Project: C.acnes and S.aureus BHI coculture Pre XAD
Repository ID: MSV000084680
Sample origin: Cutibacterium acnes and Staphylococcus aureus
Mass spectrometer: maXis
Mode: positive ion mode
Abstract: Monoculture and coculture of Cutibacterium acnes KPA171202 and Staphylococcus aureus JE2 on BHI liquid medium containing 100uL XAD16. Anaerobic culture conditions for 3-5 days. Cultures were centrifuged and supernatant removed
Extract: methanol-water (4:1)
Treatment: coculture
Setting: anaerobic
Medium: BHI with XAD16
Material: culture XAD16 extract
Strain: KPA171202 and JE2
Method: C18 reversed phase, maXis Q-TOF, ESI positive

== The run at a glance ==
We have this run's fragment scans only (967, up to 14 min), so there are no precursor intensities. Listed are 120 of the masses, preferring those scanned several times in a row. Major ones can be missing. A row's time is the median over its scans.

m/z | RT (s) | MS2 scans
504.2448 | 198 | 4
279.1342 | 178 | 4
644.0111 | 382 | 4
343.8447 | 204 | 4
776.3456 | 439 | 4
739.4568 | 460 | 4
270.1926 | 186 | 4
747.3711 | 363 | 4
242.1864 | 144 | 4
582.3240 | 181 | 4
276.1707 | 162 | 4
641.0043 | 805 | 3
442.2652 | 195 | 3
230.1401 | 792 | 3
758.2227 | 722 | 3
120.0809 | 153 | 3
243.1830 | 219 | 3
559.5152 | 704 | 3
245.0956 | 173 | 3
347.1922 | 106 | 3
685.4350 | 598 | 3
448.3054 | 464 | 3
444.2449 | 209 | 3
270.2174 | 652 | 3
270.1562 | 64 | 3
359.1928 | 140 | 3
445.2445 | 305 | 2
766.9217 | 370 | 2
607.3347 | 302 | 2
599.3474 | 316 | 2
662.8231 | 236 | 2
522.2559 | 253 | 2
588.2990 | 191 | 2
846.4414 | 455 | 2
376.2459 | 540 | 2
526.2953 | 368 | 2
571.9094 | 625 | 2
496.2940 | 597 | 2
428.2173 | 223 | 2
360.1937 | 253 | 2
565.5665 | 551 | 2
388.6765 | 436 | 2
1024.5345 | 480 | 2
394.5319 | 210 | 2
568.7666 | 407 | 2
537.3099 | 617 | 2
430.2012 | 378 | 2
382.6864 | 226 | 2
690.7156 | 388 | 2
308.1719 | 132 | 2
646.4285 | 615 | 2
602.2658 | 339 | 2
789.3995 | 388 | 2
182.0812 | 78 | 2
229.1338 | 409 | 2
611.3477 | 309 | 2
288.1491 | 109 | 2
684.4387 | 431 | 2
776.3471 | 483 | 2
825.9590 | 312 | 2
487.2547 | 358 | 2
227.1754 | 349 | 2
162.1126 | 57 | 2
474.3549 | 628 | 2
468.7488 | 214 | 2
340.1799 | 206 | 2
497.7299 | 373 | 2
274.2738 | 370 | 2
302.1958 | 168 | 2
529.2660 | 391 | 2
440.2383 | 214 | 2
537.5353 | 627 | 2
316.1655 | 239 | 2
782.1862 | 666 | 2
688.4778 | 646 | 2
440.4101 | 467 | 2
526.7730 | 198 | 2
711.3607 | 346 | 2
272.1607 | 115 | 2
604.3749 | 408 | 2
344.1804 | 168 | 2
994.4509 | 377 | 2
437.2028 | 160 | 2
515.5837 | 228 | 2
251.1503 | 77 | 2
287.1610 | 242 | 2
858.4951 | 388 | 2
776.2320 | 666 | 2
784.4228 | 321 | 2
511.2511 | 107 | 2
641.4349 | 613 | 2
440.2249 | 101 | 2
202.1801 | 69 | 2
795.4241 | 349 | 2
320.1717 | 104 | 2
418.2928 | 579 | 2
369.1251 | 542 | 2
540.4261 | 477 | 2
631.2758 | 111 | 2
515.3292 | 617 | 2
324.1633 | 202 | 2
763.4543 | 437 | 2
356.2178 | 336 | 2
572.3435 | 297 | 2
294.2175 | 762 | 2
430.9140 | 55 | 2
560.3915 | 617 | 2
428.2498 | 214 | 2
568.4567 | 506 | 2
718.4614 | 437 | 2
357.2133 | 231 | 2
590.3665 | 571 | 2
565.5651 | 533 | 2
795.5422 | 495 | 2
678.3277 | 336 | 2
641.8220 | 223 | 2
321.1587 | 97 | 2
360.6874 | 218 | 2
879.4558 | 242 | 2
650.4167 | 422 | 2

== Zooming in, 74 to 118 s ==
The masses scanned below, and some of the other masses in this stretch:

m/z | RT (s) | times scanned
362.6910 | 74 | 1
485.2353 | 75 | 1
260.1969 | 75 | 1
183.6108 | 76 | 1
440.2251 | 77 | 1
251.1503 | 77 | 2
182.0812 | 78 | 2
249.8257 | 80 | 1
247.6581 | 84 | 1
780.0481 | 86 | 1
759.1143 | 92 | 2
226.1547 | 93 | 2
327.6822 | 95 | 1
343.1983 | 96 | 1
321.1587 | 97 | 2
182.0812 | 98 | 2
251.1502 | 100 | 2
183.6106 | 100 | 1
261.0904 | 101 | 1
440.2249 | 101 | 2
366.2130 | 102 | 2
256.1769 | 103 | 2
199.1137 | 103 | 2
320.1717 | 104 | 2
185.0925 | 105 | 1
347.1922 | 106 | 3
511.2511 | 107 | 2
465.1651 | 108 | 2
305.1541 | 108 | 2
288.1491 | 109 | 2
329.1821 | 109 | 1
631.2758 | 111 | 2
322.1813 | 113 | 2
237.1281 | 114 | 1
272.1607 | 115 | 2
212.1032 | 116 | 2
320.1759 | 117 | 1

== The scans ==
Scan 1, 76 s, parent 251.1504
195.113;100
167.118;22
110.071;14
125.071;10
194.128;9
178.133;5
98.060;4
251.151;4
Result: C12H19N4O2+; most likely C12H18N4O2 as [M+H]+. No structure assigned. Class: Carboxylic acids and derivatives.
Ranked candidates for C12H18N4O2 [M+H]+:
- 0.37 Cyclo(histidyl-leucyl), CC(C)CC1NC(=O)C(Cc2cnc[nH]2)NC1=O
- 0.63 something else
Peak formulas, by exact mass:
- 110.071 C5H8N3+
- 125.071 C6H9N2O+
- 167.118 C9H15N2O+ (loss of C3H4N2O)
- 178.133 C10H16N3+ (loss of C2H3NO2)
- 194.128 C10H16N3O+ (loss of C2H3NO)
- 195.113 C10H15N2O2+ (loss of C2H4N2)
- 251.151 precursor

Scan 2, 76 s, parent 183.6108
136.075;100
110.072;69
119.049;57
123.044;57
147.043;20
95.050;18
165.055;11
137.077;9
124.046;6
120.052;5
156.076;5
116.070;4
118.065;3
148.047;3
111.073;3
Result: No confident match or formula.

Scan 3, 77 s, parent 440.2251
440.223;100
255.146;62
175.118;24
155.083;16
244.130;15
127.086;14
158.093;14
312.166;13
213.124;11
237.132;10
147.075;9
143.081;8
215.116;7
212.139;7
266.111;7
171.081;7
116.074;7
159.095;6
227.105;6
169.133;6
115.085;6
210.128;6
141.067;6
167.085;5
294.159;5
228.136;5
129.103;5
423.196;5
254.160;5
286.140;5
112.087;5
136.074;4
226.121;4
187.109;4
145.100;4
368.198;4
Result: C18H30N7O6+; most likely C18H29N7O6 as [M+H]+. No structure assigned. Class: Polypeptides. A better scan would help confirm this.
Ranked candidates for C18H29N7O6 [M+H]+:
- 0.13 N=C(N)NCCCC(NC(=O)C1CCCN1C(=O)CNC(=O)C1CCC(=O)N1)C(=O)O (in silico)
- 0.87 something else
Peak formulas, by exact mass:
- 112.087 C5H10N3+
- 127.086 C6H11N2O+
- 129.103 C6H13N2O+
- 141.067 C6H9N2O2+
- 143.081 C6H11N2O2+
- 155.083 C7H11N2O2+
- 158.093 C6H12N3O2+
- 167.085 C13H11+
- 169.133 C9H17N2O+
- 171.081 C12H11O+
- 187.109 C8H15N2O3+
- 212.139 C8H16N6O+•
- 213.124 C10H17N2O3+
- 227.105 C11H11N6+
- 244.130 C10H18N3O4+
- 254.160 C10H24NO6+
- 255.146 C11H19N4O3+
- 286.140 C12H20N3O5+
- 312.166 C13H22N5O4+
- 440.223 precursor

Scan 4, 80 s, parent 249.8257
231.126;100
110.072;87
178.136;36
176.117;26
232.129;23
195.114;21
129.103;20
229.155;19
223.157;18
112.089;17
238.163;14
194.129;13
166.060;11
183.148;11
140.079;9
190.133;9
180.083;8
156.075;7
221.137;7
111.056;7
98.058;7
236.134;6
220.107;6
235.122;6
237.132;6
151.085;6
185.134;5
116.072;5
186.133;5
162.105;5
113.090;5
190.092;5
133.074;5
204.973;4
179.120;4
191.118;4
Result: No confident match or formula.

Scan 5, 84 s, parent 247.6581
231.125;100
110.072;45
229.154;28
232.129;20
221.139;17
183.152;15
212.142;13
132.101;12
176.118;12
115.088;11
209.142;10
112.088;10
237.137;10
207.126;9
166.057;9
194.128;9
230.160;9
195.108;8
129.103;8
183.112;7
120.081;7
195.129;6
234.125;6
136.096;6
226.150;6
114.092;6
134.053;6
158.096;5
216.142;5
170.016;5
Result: Not annotated.

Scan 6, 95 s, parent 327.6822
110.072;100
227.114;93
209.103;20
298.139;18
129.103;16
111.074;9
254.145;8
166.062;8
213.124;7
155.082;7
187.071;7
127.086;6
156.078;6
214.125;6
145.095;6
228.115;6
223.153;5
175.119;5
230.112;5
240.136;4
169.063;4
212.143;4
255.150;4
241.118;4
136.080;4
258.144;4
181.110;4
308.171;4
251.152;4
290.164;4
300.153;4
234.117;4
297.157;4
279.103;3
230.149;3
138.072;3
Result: Low-mass fragments fit 110.072 C5H8N3+. Often a marker: 110.072 (histidine immonium); isomers are possible.

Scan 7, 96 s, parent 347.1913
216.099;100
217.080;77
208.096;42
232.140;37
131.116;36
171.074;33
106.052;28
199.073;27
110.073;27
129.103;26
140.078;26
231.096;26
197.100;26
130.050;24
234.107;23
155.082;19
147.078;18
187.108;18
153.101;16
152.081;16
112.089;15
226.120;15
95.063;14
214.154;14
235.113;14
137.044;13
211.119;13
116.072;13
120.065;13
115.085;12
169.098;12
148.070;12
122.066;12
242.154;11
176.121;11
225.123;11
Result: Tentative composition C14H27N4O6+. A better scan would help confirm this.

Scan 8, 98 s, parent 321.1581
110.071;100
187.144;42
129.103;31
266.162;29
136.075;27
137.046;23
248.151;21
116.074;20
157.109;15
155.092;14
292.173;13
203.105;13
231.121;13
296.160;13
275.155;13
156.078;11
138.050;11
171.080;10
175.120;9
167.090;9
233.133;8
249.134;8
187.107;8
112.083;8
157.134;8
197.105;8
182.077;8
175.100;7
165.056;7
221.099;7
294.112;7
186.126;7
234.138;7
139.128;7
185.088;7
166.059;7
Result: Low-mass fragments fit 157.134 C8H17N2O+, 157.109 C6H13N4O+, 129.103 C6H13N2O+, 110.071 C5H8N3+. Often a marker: 110.071 (histidine immonium); isomers are possible.

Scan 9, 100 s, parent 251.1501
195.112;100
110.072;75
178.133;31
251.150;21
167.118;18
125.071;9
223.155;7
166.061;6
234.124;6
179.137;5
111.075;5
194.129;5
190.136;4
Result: C12H19N4O2+; most likely C12H18N4O2 as [M+H]+. No structure assigned. Class: Carboxylic acids and derivatives.
Ranked candidates for C12H18N4O2 [M+H]+:
- 0.37 Cyclo(histidyl-leucyl), CC(C)CC1NC(=O)C(Cc2cnc[nH]2)NC1=O
- 0.63 something else
Peak formulas, by exact mass:
- 110.072 C5H8N3+
- 125.071 C6H9N2O+
- 166.061 C7H8N3O2+ (loss of C5H11N)
- 167.118 C9H15N2O+ (loss of C3H4N2O)
- 178.133 C10H16N3+ (loss of C2H3NO2)
- 194.129 C10H16N3O+ (loss of C2H3NO)
- 195.112 C10H15N2O2+ (loss of C2H4N2)
- 223.155 C11H19N4O+ (loss of CO)
- 234.124 C12H16N3O2+ (loss of NH3)
- 251.150 precursor

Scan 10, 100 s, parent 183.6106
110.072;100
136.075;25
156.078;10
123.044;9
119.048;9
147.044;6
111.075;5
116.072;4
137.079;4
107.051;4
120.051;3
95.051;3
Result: Unknown.

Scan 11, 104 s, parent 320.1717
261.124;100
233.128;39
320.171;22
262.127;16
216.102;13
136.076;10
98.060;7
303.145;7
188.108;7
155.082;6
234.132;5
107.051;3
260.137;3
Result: [M+H]+ of C15H21N5O3; a weak lead is N=C(N)NCCCC1NC(=O)C(Cc2ccc(O)cc2)NC1=O or something close to it.
Peak formulas, by exact mass:
- 98.060 C5H8NO+
- 136.076 C8H10NO+
- 155.082 C7H11N2O2+
- 188.108 C12H14NO+
- 216.102 C13H14NO2+
- 233.128 C13H17N2O2+ (loss of C2H5N3O)
- 261.124 C14H17N2O3+ (loss of CH5N3)
- 303.145 C15H19N4O3+ (loss of NH3)
- 320.171 precursor

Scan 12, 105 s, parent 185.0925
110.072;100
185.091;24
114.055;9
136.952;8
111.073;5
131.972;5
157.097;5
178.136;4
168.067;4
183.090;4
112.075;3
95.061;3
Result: C8H13N2O3+; most likely C8H12N2O3 as [M+H]+. No structure assigned. A better scan would help confirm this.
Peak formulas, by exact mass:
- 114.055 C5H8NO2+ (loss of C3H5NO)
- 157.097 C7H13N2O2+ (loss of CO)
- 185.091 precursor

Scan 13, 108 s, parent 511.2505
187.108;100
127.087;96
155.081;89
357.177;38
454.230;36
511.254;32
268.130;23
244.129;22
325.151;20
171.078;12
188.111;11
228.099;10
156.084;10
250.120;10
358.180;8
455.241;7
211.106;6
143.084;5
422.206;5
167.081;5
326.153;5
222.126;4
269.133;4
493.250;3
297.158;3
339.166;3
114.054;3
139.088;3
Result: [M+H]+ of C22H34N6O8; a weak lead is CC(NC(=O)C1CCCN1C(=O)CNC(=O)C1CC(O)CN1C(=O)C1CCCN1C(=O)CN)C(=O)O or something close to it. Class: Polypeptides.
Peak formulas, by exact mass:
- 127.087 C6H11N2O+
- 155.081 C7H11N2O2+
- 167.081 C8H11N2O2+
- 187.108 C8H15N2O3+
- 244.129 C10H18N3O4+
- 250.120 C12H16N3O3+
- 268.130 C12H18N3O4+
- 325.151 C14H21N4O5+
- 357.177 C15H25N4O6+
- 454.230 C20H32N5O7+ (loss of C2H3NO)
- 511.254 precursor

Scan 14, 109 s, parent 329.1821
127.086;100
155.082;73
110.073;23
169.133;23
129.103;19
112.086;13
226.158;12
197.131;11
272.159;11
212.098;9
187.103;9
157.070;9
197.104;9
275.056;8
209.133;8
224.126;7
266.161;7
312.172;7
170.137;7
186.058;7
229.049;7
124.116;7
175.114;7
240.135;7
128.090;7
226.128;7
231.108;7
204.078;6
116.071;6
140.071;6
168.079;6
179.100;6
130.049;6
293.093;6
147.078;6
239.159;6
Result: Tentative composition C14H25N4O5+.
Peak formulas, by exact mass:
- 116.071 C5H10NO2+
- 127.086 C6H11N2O+
- 129.103 C6H13N2O+
- 130.049 C5H8NO3+
- 140.071 C7H10NO2+
- 155.082 C7H11N2O2+
- 169.133 C9H17N2O+
- 197.104 C8H13N4O2+
- 240.135 C11H18N3O3+ (loss of C3H7NO2)

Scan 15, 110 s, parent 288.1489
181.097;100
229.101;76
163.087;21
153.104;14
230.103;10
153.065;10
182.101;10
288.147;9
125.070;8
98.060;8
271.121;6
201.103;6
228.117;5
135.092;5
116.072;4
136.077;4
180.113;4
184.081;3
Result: C11H22N5O2S+; most likely C11H21N5O2S as [M+H]+. No structure assigned.
Ranked candidates for C11H21N5O2S [M+H]+:
- 0.20 CSCCC1NC(=O)C(CCCNC(=N)N)NC1=O (in silico)
- 0.80 something else
Peak formulas, by exact mass:
- 98.060 C5H8NO+
- 116.072 C5H10NO2+
- 125.070 C6H9N2O+
- 135.092 C8H11N2+
- 163.087 C9H11N2O+
- 180.113 C9H14N3O+
- 181.097 C9H13N2O2+
- 228.117 C10H18N3OS+ (loss of CH4N2O)
- 229.101 C10H17N2O2S+ (loss of CH5N3)
- 288.147 precursor

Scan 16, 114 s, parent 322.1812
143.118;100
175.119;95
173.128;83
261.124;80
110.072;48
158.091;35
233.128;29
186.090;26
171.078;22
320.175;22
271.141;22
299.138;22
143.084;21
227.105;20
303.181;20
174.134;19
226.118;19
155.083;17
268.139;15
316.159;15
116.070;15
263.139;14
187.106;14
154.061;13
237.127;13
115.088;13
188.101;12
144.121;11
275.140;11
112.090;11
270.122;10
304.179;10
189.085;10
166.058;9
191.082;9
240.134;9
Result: Low-mass fragments fit 173.128 C8H17N2O2+, 143.118 C7H15N2O+, 116.070 C5H10NO2+.

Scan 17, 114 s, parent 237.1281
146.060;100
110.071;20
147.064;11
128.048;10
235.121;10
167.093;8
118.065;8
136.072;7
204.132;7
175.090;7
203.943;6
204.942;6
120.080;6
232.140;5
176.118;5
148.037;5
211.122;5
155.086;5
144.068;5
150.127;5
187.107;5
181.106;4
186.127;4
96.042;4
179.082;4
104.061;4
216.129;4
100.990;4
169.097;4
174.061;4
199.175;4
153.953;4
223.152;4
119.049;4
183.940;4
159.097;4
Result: No confident match or formula.

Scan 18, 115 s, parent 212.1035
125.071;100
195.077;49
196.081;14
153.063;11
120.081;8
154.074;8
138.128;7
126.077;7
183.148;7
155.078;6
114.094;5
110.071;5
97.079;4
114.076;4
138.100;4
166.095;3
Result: C9H14N3O3+; most likely C9H13N3O3 as [M+H]+. No structure assigned. Class: Carboxylic acids and derivatives. A better scan would help confirm this.
Ranked candidates for C9H13N3O3 [M+H]+:
- 0.06 NC(=O)CC1NC(=O)C2CCCN2C1=O (in silico)
- 0.04 2-amino-3-(4,6-dimethyl-2-oxopyrimidin-1-yl)propanoic acid, Cc1cc(C)n(CC(N)C(=O)O)c(=O)n1
- 0.90 something else
Peak formulas, by exact mass:
- 110.071 C5H8N3+
- 120.081 C8H10N+ (loss of CH4N2O3)
- 125.071 C6H9N2O+ (loss of C3H5NO2)
- 195.077 C9H11N2O3+ (loss of NH3)

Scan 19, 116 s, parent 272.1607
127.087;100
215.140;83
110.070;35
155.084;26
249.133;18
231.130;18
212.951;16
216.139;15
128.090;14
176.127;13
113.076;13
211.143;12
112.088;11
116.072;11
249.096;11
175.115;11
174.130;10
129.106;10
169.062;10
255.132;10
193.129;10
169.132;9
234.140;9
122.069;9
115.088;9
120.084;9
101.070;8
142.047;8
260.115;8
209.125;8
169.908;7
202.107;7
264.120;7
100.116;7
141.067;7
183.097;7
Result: C12H22N3O4+; most likely C12H21N3O4 as [M+H]+. No structure assigned.

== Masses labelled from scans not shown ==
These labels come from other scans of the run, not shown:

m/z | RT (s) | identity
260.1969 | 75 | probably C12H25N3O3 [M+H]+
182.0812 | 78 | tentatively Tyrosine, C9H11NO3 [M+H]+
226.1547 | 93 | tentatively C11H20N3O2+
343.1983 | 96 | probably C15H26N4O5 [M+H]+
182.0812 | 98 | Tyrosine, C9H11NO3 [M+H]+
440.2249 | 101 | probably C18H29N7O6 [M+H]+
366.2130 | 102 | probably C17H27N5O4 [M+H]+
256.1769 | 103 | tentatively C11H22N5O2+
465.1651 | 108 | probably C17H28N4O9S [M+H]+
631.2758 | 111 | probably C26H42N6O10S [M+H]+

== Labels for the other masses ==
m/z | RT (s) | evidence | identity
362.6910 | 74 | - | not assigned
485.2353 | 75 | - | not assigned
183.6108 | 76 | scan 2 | not assigned
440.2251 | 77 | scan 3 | probably C18H29N7O6 [M+H]+
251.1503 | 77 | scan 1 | probably C12H18N4O2 [M+H]+
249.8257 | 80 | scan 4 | not assigned
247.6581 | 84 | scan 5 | not assigned
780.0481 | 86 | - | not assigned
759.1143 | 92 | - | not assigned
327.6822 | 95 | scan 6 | not assigned
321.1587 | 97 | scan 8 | not assigned
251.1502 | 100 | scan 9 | probably C12H18N4O2 [M+H]+
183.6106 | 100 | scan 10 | not assigned
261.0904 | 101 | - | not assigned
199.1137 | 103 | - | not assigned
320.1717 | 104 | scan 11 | tentatively N=C(N)NCCCC1NC(=O)C(Cc2ccc(O)cc2)NC1=O or an isomer, C15H21N5O3 [M+H]+
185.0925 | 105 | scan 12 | probably C8H12N2O3 [M+H]+
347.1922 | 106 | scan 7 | tentatively C14H27N4O6+
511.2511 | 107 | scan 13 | tentatively CC(NC(=O)C1CCCN1C(=O)CNC(=O)C1CC(O)CN1C(=O)C1CCCN1C(=O)CN)C(=O)O or an isomer, C22H34N6O8 [M+H]+
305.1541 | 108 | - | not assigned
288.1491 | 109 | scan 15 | probably C11H21N5O2S [M+H]+
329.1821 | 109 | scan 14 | tentatively C14H25N4O5+
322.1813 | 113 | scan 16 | not assigned
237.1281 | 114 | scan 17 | not assigned
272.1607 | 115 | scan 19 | probably C12H21N3O4 [M+H]+
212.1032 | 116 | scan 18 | probably C9H13N3O3 [M+H]+
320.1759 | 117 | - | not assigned